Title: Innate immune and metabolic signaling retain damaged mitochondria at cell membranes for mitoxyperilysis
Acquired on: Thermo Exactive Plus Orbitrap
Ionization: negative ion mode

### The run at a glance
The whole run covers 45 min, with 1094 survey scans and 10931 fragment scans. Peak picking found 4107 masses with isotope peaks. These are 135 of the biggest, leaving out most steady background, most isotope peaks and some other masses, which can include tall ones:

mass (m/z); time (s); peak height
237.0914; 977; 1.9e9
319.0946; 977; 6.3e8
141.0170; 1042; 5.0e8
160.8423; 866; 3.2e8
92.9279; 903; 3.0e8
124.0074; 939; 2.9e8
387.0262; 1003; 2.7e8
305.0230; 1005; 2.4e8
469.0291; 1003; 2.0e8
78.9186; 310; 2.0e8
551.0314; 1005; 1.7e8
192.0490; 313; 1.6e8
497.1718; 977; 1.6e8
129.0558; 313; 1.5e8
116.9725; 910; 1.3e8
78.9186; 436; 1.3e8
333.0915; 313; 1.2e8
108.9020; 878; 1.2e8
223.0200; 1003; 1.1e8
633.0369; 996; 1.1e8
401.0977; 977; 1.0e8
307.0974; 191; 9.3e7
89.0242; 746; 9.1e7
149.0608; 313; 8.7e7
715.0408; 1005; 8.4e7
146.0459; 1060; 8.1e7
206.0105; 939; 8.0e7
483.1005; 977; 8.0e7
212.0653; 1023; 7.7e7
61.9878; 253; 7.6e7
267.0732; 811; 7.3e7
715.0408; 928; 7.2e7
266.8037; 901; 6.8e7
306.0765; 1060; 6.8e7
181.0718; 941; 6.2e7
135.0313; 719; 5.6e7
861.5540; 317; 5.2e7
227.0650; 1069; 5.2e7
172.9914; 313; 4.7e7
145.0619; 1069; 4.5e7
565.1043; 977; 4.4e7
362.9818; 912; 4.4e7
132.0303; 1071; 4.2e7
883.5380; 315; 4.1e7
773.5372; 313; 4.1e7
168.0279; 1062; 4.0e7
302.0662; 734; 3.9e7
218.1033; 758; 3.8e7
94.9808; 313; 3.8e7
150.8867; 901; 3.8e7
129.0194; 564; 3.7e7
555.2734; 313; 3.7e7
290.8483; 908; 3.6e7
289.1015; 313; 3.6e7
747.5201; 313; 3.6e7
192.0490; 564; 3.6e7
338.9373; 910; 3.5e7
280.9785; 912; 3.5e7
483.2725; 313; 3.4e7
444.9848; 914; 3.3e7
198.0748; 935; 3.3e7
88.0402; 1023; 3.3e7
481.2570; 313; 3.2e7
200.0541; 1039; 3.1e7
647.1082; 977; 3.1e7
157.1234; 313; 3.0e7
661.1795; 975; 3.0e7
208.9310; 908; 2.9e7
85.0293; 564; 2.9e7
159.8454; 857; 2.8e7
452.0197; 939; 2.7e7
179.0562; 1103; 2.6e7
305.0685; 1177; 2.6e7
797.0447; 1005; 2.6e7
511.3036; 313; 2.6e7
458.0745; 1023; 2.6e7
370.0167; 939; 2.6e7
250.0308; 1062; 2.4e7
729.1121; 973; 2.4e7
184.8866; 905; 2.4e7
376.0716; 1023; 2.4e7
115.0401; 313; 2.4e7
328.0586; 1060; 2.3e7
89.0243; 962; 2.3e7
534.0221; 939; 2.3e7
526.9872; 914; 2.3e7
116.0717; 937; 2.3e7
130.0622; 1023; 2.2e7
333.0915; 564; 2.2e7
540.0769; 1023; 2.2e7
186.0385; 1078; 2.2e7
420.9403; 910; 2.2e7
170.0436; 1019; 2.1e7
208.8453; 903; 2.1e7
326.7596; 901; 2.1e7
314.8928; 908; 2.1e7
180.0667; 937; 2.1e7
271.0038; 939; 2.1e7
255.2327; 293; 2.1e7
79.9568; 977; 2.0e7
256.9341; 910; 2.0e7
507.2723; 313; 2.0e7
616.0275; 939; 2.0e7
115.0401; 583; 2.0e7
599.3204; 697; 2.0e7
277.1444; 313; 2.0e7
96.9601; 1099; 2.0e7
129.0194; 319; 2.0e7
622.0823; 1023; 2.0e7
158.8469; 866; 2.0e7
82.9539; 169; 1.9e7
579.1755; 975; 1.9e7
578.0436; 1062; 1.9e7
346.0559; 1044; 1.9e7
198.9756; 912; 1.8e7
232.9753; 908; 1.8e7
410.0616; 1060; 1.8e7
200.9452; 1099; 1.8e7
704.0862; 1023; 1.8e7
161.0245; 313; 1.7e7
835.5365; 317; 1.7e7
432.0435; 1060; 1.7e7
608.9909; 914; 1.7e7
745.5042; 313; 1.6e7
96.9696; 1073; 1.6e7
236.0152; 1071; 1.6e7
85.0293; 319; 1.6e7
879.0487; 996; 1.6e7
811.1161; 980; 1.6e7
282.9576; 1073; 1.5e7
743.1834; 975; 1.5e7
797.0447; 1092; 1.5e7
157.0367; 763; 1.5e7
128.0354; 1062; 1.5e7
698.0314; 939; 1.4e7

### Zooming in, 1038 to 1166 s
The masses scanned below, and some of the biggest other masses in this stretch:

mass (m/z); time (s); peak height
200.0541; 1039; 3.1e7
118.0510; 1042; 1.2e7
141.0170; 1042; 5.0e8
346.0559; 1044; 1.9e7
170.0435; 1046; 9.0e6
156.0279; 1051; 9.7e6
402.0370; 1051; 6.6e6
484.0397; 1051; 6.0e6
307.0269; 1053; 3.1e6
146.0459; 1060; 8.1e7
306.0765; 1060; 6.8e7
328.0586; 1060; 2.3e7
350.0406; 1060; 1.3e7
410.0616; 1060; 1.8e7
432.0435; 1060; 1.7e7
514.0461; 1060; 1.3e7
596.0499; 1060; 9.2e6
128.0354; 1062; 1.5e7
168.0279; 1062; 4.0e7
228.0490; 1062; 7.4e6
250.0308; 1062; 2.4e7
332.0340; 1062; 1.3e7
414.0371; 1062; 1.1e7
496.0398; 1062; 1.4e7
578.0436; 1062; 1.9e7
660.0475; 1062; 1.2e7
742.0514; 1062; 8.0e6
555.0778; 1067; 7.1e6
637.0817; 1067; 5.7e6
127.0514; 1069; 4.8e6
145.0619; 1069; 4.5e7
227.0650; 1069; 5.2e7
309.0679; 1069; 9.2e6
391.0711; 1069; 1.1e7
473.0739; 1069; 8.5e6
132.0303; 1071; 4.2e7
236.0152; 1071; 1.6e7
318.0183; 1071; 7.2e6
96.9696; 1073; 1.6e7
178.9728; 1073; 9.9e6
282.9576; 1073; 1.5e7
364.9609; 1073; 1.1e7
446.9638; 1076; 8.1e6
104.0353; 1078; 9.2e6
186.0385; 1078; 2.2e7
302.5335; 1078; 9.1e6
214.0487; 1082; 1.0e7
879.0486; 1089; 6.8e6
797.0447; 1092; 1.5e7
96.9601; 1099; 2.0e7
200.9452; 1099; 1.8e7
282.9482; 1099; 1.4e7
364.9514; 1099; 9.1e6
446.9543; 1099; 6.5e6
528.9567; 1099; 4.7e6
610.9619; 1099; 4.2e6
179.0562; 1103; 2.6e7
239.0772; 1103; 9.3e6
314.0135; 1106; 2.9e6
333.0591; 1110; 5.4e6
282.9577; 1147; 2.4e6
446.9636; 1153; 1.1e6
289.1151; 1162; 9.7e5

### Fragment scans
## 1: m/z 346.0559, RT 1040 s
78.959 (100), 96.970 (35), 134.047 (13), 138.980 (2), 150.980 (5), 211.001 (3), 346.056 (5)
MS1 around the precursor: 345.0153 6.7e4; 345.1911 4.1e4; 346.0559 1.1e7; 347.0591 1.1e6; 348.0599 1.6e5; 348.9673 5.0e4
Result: Ion formula C10H13N5O7P-; adduct and structure open.
Peaks:
- 78.959 O3P-
- 96.970 H2O4P-
- 134.047 C5H4N5-
- 150.980 C3H4O5P-
- 346.056 C10H13N5O7P- precursor

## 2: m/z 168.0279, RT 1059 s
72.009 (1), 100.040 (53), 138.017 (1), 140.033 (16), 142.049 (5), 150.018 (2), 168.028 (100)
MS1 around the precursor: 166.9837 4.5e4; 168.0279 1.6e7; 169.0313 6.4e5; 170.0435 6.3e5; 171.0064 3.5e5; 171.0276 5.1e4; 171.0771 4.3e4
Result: Likely glutamic acid, NC(CCC(=O)O)C(=O)O (C5H9NO4, [M+Na-2H]-). Class: Carboxylic acids and derivatives. This ion alone may not settle the call.
Peaks:
- 100.040 C4H6NO2-
- 140.033 C4H7NNaO3-
- 150.018 C5H5NNaO3-
- 168.028 C5H7NNaO4- precursor

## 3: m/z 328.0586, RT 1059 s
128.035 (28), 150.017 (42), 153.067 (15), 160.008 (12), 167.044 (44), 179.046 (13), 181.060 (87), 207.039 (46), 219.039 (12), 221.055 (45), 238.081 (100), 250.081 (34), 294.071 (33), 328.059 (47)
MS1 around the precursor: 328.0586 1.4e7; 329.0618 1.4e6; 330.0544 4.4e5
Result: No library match. Formula: undetermined. Precursor loses H2S to 294.071. Small ions: 128.035 C5H6NO3-.

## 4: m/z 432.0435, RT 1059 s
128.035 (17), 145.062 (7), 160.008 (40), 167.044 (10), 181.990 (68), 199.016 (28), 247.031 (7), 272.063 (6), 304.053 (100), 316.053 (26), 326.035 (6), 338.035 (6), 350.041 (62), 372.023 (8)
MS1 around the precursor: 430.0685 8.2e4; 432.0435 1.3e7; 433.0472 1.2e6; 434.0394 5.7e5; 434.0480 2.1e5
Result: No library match. Formula: undetermined. Small ions: 145.062 C5H9N2O3-, 128.035 C5H6NO3-.

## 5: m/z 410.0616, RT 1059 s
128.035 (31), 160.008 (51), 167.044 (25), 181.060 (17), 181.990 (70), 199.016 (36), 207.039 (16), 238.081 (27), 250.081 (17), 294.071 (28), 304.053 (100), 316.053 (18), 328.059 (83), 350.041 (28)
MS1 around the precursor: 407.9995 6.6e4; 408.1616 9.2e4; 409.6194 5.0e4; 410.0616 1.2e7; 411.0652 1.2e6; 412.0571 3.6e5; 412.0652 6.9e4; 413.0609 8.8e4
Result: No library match. Formula: undetermined. Precursor loses C2H4O2 to 350.041. Small ions: 128.035 C5H6NO3-.

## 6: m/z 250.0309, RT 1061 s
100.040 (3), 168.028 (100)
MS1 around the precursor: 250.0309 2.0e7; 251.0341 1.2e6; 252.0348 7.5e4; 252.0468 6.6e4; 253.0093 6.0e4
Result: Likely salt cluster ion: C7H10NO6Na2-.

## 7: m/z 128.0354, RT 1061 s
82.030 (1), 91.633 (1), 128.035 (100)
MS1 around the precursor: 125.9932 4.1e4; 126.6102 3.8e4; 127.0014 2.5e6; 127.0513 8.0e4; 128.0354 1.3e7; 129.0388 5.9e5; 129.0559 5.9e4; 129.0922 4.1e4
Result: Ion formula C5H6NO3-; adduct and structure open. This ion alone may not settle the call.

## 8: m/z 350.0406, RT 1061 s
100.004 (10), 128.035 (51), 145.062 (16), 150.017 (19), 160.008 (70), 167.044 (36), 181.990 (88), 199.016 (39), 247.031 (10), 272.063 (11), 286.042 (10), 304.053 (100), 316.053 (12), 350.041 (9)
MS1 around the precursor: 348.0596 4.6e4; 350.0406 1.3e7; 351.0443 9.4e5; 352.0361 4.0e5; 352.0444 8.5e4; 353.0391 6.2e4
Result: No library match. Formula: undetermined. Precursor loses H2S to 316.053. Small ions: 145.062 C5H9N2O3-, 128.035 C5H6NO3-, 100.004 C3H2NO3-.

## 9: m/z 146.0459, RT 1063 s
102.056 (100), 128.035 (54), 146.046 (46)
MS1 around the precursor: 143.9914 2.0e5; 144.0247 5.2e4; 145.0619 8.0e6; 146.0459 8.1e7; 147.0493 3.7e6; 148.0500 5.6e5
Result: Elutes with scan 2, and together they fit one molecule, C5H9NO4, as [M+Na-2H]- there and [M-H]- here. Likely glutamic acid, NC(CCC(=O)O)C(=O)O or a close isomer (C5H9NO4, [M-H]-).
Structure candidates for C5H9NO4 [M-H]-, most likely first:
- 48% glutamic acid, NC(CCC(=O)O)C(=O)O
- 52% none of these
Peaks:
- 102.056 C4H8NO2-
- 128.035 C5H6NO3-
- 146.046 C5H8NO4- precursor

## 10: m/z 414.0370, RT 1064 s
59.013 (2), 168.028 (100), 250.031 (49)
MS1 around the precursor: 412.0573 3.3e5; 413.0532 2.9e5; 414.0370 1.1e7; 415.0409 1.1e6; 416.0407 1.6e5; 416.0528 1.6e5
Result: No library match. Candidate ion formulas, none certain: C16H11F3N3O5S-, score 0.10.

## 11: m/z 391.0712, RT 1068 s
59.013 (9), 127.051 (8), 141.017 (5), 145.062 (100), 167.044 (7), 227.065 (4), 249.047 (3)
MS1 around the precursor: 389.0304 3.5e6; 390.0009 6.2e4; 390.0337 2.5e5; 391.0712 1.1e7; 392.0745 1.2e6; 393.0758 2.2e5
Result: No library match. Formula: undetermined. Small ions: 145.062 C5H9N2O3-, 127.051 C5H7N2O2-.

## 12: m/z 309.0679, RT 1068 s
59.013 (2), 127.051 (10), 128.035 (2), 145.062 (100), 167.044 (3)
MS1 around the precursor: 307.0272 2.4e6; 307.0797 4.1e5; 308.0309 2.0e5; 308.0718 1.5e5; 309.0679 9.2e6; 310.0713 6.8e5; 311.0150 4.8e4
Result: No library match. Candidate ion formulas, none certain: C17H10FN2O3-, score 0.16. Small ions: 127.051 C5H7N2O2-.

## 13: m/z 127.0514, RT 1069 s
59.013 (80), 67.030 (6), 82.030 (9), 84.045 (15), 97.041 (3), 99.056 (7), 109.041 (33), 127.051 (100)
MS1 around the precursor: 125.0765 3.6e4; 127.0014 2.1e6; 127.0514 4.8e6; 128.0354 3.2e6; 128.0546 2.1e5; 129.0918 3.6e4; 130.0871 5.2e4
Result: Likely formula C5H8N2O2 ([M-H]-, ion C5H7N2O2-).
Structure candidates for C5H8N2O2 [M-H]-, most likely first:
- 25% pyroglutamine, NC1CCC(=O)NC1=O
- 16% Pyroglutamic acid amide, NC(=O)C1CCC(=O)N1
- 59% none of these
Peaks:
- 59.013 C2H3O2-
- 67.030 C3H3N2-
- 82.030 C4H4NO-
- 84.045 C4H6NO-
- 99.056 C4H7N2O-
- 109.041 C5H5N2O-
- 127.051 C5H7N2O2- precursor

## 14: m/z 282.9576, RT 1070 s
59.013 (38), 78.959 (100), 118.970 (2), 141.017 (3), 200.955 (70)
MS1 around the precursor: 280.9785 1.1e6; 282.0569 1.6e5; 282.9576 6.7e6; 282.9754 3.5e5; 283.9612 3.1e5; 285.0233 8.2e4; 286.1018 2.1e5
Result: Reads as inorganic or metal-containing ion.

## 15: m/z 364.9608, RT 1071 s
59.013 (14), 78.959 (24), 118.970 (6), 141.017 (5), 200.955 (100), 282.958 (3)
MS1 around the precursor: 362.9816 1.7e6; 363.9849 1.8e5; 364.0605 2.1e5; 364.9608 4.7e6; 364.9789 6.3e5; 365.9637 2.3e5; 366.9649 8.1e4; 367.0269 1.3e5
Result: Reads as inorganic or metal-containing ion.

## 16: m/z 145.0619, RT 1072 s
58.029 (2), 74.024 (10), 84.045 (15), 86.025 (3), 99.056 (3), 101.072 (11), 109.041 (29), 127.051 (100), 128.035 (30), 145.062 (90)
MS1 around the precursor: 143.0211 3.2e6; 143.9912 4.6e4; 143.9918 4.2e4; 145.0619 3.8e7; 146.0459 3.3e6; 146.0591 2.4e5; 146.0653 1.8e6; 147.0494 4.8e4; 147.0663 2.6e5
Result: Level 2: Glutamine | C5H10N2O3 | [M-H]- | NC(=O)CCC(N)C(=O)O Could also be Ala-gly (CC(N)C(=O)NCC(=O)O).
Peaks:
- 74.024 C2H4NO2-
- 84.045 C4H6NO-
- 101.072 C4H9N2O-
- 109.041 C5H5N2O-
- 127.051 C5H7N2O2-
- 128.035 C5H6NO3-
- 145.062 C5H9N2O3- precursor

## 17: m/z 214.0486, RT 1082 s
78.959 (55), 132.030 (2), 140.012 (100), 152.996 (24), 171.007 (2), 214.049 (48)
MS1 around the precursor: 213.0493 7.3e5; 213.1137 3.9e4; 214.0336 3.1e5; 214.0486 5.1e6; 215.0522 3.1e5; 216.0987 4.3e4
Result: Ion formula C5H13NO6P-; adduct and structure open.
Peaks:
- 78.959 O3P-
- 140.012 C2H7NO4P-
- 152.996 C3H6O5P-
- 214.049 C5H13NO6P- precursor

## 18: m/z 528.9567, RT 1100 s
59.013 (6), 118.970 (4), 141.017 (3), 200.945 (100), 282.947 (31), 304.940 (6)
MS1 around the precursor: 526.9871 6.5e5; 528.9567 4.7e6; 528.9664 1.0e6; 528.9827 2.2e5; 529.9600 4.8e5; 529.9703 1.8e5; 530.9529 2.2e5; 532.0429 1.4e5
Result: Reads as inorganic or metal-containing ion.

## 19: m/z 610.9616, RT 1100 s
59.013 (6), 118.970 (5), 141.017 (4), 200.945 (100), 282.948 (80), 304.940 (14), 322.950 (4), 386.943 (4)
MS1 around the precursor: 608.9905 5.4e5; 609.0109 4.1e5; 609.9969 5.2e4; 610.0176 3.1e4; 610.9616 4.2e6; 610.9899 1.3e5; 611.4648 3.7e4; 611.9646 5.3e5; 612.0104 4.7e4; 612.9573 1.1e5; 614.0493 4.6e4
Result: Reads as inorganic or metal-containing ion.

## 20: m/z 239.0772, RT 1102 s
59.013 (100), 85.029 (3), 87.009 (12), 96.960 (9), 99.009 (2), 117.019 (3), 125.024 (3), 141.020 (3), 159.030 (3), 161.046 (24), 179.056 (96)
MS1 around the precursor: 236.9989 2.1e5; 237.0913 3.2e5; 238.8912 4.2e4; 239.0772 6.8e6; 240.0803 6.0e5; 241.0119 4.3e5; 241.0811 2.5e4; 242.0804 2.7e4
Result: Ion formula C8H15O8-; adduct and structure open.
Peaks:
- 59.013 C2H3O2-
- 87.009 C3H3O3-
- 161.046 C6H9O5-
- 179.056 C6H11O6-

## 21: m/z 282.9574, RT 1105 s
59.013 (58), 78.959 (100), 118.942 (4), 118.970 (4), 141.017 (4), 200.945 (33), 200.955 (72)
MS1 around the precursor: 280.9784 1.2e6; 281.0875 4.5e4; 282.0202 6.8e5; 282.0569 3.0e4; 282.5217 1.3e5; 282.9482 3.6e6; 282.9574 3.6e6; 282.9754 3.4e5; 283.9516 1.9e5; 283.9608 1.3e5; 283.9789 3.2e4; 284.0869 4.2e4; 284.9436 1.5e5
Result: Reads as inorganic or metal-containing ion. The spectrum may be mixed.

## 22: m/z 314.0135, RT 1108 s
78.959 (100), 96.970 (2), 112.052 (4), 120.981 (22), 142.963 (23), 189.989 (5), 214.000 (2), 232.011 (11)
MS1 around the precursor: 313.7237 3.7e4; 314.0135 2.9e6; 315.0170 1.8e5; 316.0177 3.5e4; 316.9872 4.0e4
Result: Reads as inorganic or metal-containing ion.

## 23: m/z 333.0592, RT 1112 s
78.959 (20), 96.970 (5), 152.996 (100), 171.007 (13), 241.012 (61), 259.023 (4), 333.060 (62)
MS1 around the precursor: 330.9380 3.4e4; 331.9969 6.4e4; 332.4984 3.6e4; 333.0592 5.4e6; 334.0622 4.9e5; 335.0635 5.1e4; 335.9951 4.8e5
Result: Likely formula C9H19O11P ([M-H]-, ion C9H18O11P-).
Structure candidates for C9H19O11P [M-H]-, most likely first:
- 49% Glycerylphosphoinositol, O=P(O)(OCC(O)CO)OC1C(O)C(O)C(O)C(O)C1O
- 7% O=P(O)(OCC(O)CO)OC1OC(CO)C(O)C(O)C1O
- 3% O=P(O)(OC(CO)CO)OC1C(O)C(O)C(O)C(O)C1O (in silico)
- 41% none of these
Peaks:
- 78.959 O3P-
- 96.970 H2O4P-
- 152.996 C3H6O5P-
- 171.007 C3H8O6P-
- 241.012 C6H10O8P-
- 333.060 C9H18O11P- precursor

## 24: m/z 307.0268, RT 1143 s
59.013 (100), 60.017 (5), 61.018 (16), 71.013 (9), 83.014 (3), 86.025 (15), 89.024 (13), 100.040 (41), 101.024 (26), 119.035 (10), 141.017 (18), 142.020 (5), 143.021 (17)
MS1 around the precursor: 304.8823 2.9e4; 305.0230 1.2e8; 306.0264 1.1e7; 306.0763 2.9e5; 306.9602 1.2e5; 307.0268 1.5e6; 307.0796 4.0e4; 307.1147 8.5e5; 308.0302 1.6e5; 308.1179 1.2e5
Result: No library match. Formula: undetermined. Small ions: 119.035 C4H7O4-, 101.024 C4H5O3-, 100.040 C4H6NO2-, 89.024 C3H5O3-, 86.025 C3H4NO2-, 71.013 C3H3O2-.

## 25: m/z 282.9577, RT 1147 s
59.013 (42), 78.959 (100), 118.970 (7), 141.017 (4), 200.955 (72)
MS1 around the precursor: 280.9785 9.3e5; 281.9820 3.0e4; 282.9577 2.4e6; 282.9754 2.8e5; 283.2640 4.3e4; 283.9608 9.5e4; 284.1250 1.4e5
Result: Reads as inorganic or metal-containing ion.

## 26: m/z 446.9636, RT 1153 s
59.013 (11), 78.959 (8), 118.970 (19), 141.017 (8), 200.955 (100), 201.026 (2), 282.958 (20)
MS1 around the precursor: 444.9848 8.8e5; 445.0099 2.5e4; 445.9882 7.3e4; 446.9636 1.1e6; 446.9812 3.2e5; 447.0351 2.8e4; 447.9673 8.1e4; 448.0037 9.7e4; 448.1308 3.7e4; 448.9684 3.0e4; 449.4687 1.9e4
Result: Reads as inorganic or metal-containing ion.

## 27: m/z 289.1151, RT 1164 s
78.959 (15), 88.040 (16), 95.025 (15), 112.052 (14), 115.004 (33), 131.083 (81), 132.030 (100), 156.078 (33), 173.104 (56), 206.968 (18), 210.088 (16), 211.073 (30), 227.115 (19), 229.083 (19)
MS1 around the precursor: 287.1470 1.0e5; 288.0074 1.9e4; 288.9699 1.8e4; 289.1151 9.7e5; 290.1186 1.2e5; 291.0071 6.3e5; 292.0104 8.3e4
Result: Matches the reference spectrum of Argininosuccinic acid. Formula C10H18N4O6, ion [M-H]-, structure N=C(NCCCC(N)C(=O)O)NC(CC(=O)O)C(=O)O.
Peaks:
- 88.040 C3H6NO2-
- 115.004 C4H3O4-
- 131.083 C5H11N2O2-
- 132.030 C4H6NO4-
- 156.078 C6H10N3O2-
- 173.104 C6H13N4O2-
- 210.088 C9H12N3O3-
- 211.073 C9H11N2O4-
- 227.115 C9H15N4O3-
- 229.083 C9H13N2O5-

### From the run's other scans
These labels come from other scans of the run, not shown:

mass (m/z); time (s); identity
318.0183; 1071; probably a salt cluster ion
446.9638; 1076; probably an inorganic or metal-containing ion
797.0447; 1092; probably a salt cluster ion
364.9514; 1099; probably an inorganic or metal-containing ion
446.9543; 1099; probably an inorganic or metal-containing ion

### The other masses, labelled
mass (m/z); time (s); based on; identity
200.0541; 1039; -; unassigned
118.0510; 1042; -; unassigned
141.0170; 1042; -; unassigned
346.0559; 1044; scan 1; C10H13N5O7P-
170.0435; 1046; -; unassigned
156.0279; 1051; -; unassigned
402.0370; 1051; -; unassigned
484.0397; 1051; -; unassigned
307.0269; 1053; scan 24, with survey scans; probably an isotope peak of 305.0230
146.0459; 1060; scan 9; likely glutamic acid or an isomer, C5H9NO4 [M-H]-
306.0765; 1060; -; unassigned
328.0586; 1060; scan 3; unassigned
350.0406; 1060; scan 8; unassigned
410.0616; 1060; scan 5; unassigned
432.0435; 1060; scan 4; unassigned
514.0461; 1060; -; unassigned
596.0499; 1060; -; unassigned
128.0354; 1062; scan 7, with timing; C5H6NO3-, probably an in-source fragment of the molecule that gives 146.0459 (likely glutamic acid or an isomer)
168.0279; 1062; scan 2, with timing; probably [M+Na-2H]- of the molecule that gives 146.0459 (likely glutamic acid or an isomer)
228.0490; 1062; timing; probably [M-H+CH3COONa]- of the molecule that gives 146.0459 (likely glutamic acid or an isomer)
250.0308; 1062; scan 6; probably a salt cluster ion
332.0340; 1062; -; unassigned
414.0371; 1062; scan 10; unassigned
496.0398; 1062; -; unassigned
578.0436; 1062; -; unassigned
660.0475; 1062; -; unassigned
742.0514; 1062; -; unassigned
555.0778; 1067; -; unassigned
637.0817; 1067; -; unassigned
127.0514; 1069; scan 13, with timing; probably [M-H-H2O]- of the molecule that gives 145.0619 (putatively Glutamine or an isomer)
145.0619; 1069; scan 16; putatively Glutamine or an isomer, C5H10N2O3 [M-H]-
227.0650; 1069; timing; probably [M-H+CH3COONa]- of the molecule that gives 145.0619 (putatively Glutamine or an isomer)
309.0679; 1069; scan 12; unassigned
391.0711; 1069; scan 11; unassigned
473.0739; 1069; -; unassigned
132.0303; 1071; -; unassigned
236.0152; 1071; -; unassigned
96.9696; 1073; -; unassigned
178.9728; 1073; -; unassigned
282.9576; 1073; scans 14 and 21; probably an inorganic or metal-containing ion
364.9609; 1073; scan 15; probably an inorganic or metal-containing ion
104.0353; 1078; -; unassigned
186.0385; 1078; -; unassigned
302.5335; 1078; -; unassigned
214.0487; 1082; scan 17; C5H13NO6P-
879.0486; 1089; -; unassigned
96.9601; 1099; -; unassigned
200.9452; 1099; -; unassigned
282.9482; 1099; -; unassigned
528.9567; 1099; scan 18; probably an inorganic or metal-containing ion
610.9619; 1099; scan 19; probably an inorganic or metal-containing ion
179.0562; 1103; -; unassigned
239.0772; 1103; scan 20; C8H15O8-
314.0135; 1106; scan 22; probably an inorganic or metal-containing ion
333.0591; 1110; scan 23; probably C9H19O11P [M-H]-
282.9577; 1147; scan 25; probably an inorganic or metal-containing ion
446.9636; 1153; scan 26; probably an inorganic or metal-containing ion
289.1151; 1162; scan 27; putatively Argininosuccinic acid, C10H18N4O6 [M-H]-

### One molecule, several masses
- At 1060 s, 4 masses probably come from one molecule, likely glutamic acid or an isomer (C5H9NO4): 146.0459 [M-H]-, 168.0279 [M+Na-2H]-, 228.0490 [M-H+CH3COONa]- and 128.0354 fragment.
- At 1069 s, 3 masses probably come from one molecule, putatively Glutamine or an isomer (C5H10N2O3): 145.0619 [M-H]-, 227.0650 [M-H+CH3COONa]- and 127.0514 [M-H-H2O]-.